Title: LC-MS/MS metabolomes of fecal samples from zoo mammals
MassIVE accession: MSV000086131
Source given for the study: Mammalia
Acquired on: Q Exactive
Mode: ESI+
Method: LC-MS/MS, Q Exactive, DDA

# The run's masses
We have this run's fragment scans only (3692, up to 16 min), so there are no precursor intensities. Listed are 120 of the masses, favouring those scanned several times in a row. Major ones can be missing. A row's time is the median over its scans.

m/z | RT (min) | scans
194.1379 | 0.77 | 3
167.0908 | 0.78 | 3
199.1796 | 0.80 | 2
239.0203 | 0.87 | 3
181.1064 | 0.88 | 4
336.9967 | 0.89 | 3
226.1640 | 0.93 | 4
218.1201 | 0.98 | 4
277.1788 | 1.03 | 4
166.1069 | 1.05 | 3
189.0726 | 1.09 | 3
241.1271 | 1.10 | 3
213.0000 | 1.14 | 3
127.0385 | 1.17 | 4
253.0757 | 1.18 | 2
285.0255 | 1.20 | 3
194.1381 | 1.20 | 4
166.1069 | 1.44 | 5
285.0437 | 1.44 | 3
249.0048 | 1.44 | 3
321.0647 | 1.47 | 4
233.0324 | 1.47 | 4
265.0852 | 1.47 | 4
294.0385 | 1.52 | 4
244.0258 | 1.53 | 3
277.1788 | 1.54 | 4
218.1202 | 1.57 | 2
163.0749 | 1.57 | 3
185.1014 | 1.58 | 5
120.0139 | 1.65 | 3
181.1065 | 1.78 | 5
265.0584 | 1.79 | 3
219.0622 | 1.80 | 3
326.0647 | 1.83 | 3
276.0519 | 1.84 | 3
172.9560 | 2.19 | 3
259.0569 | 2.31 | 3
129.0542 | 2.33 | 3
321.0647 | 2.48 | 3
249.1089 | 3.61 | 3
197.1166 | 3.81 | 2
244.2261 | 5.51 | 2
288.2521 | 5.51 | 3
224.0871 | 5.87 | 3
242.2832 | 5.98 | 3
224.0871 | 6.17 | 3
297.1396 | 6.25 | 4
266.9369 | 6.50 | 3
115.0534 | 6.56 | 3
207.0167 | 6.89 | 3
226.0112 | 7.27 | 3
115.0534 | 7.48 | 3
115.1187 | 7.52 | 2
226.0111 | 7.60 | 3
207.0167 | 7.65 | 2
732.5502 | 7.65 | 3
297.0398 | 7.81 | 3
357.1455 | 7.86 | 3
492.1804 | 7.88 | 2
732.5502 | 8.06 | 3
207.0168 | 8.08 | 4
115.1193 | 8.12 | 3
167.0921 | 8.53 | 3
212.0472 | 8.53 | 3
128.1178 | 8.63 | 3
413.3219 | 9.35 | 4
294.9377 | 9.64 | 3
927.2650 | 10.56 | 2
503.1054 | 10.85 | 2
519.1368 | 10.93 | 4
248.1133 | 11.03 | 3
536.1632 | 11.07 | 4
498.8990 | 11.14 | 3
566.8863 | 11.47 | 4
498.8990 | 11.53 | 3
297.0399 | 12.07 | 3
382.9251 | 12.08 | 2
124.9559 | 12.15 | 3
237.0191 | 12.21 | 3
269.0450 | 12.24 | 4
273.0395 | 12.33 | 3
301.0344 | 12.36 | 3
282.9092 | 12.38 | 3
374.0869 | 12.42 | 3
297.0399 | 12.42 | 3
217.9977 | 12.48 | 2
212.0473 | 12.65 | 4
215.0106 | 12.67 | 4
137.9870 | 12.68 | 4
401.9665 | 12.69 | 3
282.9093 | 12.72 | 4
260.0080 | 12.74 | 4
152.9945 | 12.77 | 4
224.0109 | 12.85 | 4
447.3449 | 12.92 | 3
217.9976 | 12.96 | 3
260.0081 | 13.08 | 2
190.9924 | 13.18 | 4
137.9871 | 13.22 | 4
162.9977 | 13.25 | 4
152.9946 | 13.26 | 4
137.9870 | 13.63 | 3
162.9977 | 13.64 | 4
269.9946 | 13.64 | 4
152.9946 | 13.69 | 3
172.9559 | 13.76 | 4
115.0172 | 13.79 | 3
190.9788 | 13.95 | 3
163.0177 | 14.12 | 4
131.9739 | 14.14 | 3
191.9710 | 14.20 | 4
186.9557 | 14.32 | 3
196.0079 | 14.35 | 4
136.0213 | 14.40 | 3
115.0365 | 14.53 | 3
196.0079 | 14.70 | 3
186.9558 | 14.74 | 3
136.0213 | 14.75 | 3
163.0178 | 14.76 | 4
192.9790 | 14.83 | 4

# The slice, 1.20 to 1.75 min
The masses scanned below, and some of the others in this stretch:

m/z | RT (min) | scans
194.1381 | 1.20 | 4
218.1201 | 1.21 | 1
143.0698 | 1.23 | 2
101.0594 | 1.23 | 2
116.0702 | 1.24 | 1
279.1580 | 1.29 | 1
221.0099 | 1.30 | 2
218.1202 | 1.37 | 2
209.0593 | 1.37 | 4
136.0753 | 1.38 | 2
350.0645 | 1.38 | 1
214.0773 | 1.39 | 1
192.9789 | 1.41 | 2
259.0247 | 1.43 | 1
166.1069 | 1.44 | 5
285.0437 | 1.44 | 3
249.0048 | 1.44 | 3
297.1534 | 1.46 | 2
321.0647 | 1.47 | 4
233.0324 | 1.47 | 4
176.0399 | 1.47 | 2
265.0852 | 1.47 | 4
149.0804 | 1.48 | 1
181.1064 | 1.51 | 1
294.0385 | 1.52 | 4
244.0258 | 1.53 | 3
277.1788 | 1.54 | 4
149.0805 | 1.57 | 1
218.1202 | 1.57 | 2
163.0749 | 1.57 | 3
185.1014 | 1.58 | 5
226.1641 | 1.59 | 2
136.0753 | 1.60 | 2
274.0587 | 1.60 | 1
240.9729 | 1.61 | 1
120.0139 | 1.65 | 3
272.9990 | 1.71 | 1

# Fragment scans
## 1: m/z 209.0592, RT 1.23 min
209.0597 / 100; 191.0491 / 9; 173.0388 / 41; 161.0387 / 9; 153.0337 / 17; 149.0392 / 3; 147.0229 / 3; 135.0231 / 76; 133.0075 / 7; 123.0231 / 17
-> Formula only (level 4): ion C14H9O2+; adduct uncertain.

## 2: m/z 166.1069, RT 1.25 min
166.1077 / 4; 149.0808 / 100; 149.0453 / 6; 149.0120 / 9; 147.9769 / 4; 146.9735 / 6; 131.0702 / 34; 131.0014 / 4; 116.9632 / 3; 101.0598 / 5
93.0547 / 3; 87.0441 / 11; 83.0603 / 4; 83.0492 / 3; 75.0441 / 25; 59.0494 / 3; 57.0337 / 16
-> Composition C6H16NO4+; not identified further.
Fragment ions: 57.0337 C3H5O+; 75.0441 C3H7O2+ (C3H9NO2 lost); 87.0441 C4H7O2+; 101.0598 C5H9O2+; 131.0702 C6H11O3+ (H2O + NH3 lost); 149.0808 C6H13O4+ (NH3 lost); 166.1077 precursor

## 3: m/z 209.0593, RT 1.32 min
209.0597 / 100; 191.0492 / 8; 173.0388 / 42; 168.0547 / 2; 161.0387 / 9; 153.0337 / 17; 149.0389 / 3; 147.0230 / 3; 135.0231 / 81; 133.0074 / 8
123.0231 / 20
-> Formula only (level 4): ion C14H9O2+; adduct uncertain.

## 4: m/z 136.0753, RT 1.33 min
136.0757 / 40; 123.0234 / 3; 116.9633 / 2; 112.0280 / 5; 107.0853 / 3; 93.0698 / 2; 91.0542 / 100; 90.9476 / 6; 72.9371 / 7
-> Composition C8H10NO+; not identified further.
Fragment ions: 91.0542 C7H7+ (CH3NO lost); 136.0757 precursor

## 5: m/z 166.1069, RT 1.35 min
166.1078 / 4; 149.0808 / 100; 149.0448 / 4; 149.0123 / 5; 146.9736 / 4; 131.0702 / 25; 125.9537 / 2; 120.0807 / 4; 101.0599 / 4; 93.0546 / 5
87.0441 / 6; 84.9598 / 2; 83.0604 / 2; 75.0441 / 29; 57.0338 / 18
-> Composition C6H16NO4+; not identified further.
Fragment ions: 57.0338 C3H5O+; 75.0441 C3H7O2+ (C3H9NO2 lost); 87.0441 C4H7O2+; 93.0546 C3H9O3+ (C3H7NO lost); 131.0702 C6H11O3+ (H2O + NH3 lost); 149.0808 C6H13O4+ (NH3 lost); 166.1078 precursor

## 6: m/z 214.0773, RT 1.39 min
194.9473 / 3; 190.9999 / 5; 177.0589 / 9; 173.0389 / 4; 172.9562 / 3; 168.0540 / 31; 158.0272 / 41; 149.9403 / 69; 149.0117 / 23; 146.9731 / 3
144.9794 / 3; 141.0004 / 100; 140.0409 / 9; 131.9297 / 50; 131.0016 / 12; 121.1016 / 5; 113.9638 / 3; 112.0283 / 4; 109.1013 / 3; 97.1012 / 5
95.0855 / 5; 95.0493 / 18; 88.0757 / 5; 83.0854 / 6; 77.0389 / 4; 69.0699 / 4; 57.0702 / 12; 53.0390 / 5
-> Unassigned.

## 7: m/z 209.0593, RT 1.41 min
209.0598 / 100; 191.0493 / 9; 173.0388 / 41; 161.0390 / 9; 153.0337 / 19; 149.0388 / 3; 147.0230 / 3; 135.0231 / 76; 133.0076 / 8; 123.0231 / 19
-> Level 4: C14H9O2+.

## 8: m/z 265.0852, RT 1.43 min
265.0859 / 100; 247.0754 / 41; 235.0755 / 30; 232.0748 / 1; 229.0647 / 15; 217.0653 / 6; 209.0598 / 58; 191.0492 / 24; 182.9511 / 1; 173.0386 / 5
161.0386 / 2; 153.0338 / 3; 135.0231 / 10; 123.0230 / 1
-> Probably not a sample metabolite as such: calcium adduct ion, CaC12H16N3Na+. This scan alone may not settle the call.

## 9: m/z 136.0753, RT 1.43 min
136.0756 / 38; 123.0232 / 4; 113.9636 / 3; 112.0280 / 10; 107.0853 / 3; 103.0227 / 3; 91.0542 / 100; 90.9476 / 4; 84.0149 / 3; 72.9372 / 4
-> Composition C8H10NO+; not identified further.
Fragment ions: 91.0542 C7H7+ (CH3NO lost); 136.0756 precursor

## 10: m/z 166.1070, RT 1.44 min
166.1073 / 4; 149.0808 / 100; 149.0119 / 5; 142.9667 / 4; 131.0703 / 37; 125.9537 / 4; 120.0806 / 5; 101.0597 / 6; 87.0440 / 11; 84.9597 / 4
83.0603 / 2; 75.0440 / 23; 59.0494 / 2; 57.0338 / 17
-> Composition C6H16NO4+; not identified further.
Fragment ions: 57.0338 C3H5O+; 75.0440 C3H7O2+ (C3H9NO2 lost); 87.0440 C4H7O2+; 101.0597 C5H9O2+; 131.0703 C6H11O3+ (H2O + NH3 lost); 149.0808 C6H13O4+ (NH3 lost); 166.1073 precursor

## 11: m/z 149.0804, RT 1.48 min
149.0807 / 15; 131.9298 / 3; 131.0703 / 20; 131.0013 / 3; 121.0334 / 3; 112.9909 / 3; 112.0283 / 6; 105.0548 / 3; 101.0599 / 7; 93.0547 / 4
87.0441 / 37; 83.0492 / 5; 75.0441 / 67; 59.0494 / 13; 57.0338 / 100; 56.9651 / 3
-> Level 3: related to the [M+H]+ ion of Ethylene glycol diglycidyl ether, C(COCC1CO1)OCC1CO1, with -C2H2 (-26.0157 Da). 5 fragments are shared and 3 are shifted. That gives C6H12O4 ([M+H]+). The scaffold is a hypothesis.
Fragment ions: 57.0338 C3H5O+ (C3H8O3 lost); 59.0494 C3H7O+ (C3H6O3 lost); 75.0441 C3H7O2+ (C3H6O2 lost); 83.0492 C5H7O+; 87.0441 C4H7O2+ (C2H6O2 lost); 93.0547 C3H9O3+ (C3H4O lost); 101.0599 C5H9O2+ (CH4O2 lost); 105.0548 C4H9O3+ (C2H4O lost); 131.0703 C6H11O3+ (H2O lost); 149.0807 precursor

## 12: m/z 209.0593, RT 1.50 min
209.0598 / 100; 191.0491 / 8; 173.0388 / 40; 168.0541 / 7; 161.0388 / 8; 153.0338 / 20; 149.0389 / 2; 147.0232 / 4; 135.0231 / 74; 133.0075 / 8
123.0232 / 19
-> Precursor ion composition C14H9O2+; no structure assigned.

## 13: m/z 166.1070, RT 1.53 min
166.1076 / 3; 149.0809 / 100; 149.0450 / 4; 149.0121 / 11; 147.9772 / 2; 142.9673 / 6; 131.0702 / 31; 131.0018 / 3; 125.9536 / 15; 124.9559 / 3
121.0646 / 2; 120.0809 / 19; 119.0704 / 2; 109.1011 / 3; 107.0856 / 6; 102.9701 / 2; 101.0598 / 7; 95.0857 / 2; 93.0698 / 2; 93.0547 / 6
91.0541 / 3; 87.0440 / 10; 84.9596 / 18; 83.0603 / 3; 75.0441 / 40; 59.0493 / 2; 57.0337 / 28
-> C6H16NO4+; most likely C6H12O4 as [M+NH4]+. No structure assigned.
Fragment ions: 57.0337 C3H5O+; 75.0441 C3H7O2+ (C3H9NO2 lost); 87.0440 C4H7O2+; 93.0547 C3H9O3+ (C3H7NO lost); 101.0598 C5H9O2+; 131.0702 C6H11O3+ (H2O + NH3 lost); 149.0809 C6H13O4+ (NH3 lost); 166.1076 precursor
Possible structures for C6H12O4 [M+NH4]+ (probability): Glycerol 1-propanoate, CCC(=O)OCC(O)CO, p=0.12; 3-(oxiran-2-ylmethoxy)propane-1,2-diol, OCC(O)COCC1CO1, p=0.11; 2-(2-hydroxyethyl)-1,3-dioxan-5-ol, OCCC1OCC(O)CO1, p=0.07; [5-(hydroxymethyl)-1,4-dioxan-2-yl]methanol, OCC1COC(CO)CO1, p=0.05; not listed, p=0.65

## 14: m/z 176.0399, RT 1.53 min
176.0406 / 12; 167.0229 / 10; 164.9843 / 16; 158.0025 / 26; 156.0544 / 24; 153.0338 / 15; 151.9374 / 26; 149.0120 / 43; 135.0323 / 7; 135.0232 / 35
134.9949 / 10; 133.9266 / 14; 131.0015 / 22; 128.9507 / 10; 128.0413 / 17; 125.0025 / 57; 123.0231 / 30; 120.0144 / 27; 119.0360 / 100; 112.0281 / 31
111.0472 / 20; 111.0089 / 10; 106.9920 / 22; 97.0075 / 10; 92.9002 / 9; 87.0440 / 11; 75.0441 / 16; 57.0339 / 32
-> Small ions: 57.0339 C3H5O+.

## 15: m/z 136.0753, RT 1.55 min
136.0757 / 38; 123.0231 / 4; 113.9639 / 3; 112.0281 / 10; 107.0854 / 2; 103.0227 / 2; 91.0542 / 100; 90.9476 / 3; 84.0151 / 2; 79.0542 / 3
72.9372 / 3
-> Composition C8H10NO+; not identified further.
Fragment ions: 91.0542 C7H7+ (CH3NO lost); 136.0757 precursor

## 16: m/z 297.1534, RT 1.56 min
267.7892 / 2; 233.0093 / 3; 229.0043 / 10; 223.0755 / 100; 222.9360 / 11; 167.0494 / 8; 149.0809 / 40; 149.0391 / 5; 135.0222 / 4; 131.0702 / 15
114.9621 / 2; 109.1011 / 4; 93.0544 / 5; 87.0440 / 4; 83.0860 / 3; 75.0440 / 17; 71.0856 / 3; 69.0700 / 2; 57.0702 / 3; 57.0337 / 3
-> Elutes with scan 13, and the two masses fit one molecule, C6H12O4, as [M+NH4]+ there and [2M+H]+ here. That would make the ion C12H25O8+.

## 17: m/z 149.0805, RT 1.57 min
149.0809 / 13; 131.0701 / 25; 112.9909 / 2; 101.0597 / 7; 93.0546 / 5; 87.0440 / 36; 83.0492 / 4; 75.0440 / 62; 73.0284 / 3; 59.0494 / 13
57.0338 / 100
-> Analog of Ethylene glycol diglycidyl ether (C(COCC1CO1)OCC1CO1); mass difference -26.0157, -C2H2. (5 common, 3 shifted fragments) Formula C6H12O4, [M+H]+. Most simply C2H2 fewer, position undetermined. The scaffold is a hypothesis.
Fragment ions: 57.0338 C3H5O+ (C3H8O3 lost); 59.0494 C3H7O+ (C3H6O3 lost); 73.0284 C3H5O2+ (C3H8O2 lost); 75.0440 C3H7O2+ (C3H6O2 lost); 83.0492 C5H7O+; 87.0440 C4H7O2+ (C2H6O2 lost); 93.0546 C3H9O3+ (C3H4O lost); 101.0597 C5H9O2+ (CH4O2 lost); 131.0701 C6H11O3+ (H2O lost); 149.0809 precursor

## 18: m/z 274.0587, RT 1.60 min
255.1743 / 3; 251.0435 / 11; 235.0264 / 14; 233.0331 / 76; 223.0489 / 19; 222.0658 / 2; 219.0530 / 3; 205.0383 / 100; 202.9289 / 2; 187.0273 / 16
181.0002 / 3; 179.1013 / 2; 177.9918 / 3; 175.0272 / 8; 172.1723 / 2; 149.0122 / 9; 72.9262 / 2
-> Candidate ion formulas, none certain: C7H18NO6P2+, score 0.10.

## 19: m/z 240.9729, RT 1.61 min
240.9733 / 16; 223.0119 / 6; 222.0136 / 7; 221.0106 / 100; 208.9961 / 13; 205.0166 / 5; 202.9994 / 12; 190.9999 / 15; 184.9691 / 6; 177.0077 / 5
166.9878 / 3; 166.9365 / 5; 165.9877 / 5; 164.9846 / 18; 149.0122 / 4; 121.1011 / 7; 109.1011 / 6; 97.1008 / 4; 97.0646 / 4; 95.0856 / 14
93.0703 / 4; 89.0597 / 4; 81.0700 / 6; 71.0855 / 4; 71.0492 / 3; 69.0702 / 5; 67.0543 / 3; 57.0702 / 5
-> Unassigned.

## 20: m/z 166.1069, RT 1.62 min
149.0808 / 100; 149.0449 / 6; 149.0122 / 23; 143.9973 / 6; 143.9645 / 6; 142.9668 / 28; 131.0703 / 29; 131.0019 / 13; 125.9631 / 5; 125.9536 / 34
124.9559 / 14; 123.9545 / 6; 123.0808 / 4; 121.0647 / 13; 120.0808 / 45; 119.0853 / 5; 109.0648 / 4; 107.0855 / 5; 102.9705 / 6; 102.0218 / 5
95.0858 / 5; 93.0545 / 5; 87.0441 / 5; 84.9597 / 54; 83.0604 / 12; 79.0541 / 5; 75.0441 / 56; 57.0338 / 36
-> Composition C6H16NO4+; not identified further.

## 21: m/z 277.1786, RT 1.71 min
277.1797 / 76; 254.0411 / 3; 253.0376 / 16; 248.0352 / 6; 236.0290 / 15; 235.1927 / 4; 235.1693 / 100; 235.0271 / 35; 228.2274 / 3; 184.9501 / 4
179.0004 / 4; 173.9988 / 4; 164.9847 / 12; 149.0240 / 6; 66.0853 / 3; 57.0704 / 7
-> Tentative composition C17H25O3+.
Fragment ions: 57.0704 C4H9+; 149.0240 C8H5O3+; 235.1693 C15H23O2+ (C2H2O lost); 277.1797 precursor
Possible structures for C17H24O3 [M+H]+ (probability): (3,6-ditert-butyl-2-formylphenyl) acetate, CC(=O)Oc1c(C(C)(C)C)ccc(C(C)(C)C)c1C=O, p=0.16; (2,6-ditert-butyl-4-formylphenyl) acetate, CC(=O)Oc1c(C(C)(C)C)cc(C=O)cc1C(C)(C)C, p=0.12; (6-tert-butyl-2,2,4-trimethyl-3H-1-benzofuran-5-yl) acetate, CC(=O)Oc1c(C(C)(C)C)cc2c(c1C)CC(C)(C)O2, p=0.04; not listed, p=0.68

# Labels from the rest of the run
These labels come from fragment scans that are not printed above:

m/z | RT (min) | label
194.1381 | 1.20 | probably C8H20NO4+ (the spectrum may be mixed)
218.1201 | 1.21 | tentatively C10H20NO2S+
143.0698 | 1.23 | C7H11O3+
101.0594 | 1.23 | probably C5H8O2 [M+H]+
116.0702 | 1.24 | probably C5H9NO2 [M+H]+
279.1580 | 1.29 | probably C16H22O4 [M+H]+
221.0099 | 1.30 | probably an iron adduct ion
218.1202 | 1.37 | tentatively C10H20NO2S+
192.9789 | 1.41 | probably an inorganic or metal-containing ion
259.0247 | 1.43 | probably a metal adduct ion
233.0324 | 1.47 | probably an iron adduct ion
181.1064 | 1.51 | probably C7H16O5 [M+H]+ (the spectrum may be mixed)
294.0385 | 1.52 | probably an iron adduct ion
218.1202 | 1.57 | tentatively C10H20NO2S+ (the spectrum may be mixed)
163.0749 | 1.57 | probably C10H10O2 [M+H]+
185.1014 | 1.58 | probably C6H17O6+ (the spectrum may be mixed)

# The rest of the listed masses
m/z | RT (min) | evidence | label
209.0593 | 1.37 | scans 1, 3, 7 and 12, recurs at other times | C14H9O2+ (perhaps background, or a peak's tail)
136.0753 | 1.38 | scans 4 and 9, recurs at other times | C8H10NO+ (perhaps background, or a peak's tail)
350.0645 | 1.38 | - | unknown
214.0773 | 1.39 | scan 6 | unknown
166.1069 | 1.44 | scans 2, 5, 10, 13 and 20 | probably C6H12O4 [M+NH4]+
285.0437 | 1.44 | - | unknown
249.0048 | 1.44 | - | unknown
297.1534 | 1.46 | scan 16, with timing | probably [2M+H]+ of the molecule that gives 166.1069 (C6H12O4)
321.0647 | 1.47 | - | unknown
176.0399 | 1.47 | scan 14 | unknown
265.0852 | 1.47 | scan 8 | probably a calcium adduct ion
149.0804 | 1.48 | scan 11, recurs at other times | probably C6H12O4 [M+H]+ (perhaps background, or a peak's tail)
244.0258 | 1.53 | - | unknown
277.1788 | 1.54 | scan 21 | tentatively C17H25O3+
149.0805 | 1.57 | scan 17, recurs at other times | probably C6H12O4 [M+H]+ (perhaps background, or a peak's tail)
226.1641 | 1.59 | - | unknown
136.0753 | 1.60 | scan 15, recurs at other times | C8H10NO+ (perhaps background, or a peak's tail)
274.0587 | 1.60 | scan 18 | unknown
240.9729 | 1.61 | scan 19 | unknown
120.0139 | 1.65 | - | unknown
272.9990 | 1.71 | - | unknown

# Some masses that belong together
- At 1.44 min, 2 masses probably come from one molecule, C6H12O4: 166.1069 [M+NH4]+ and 297.1534 [2M+H]+.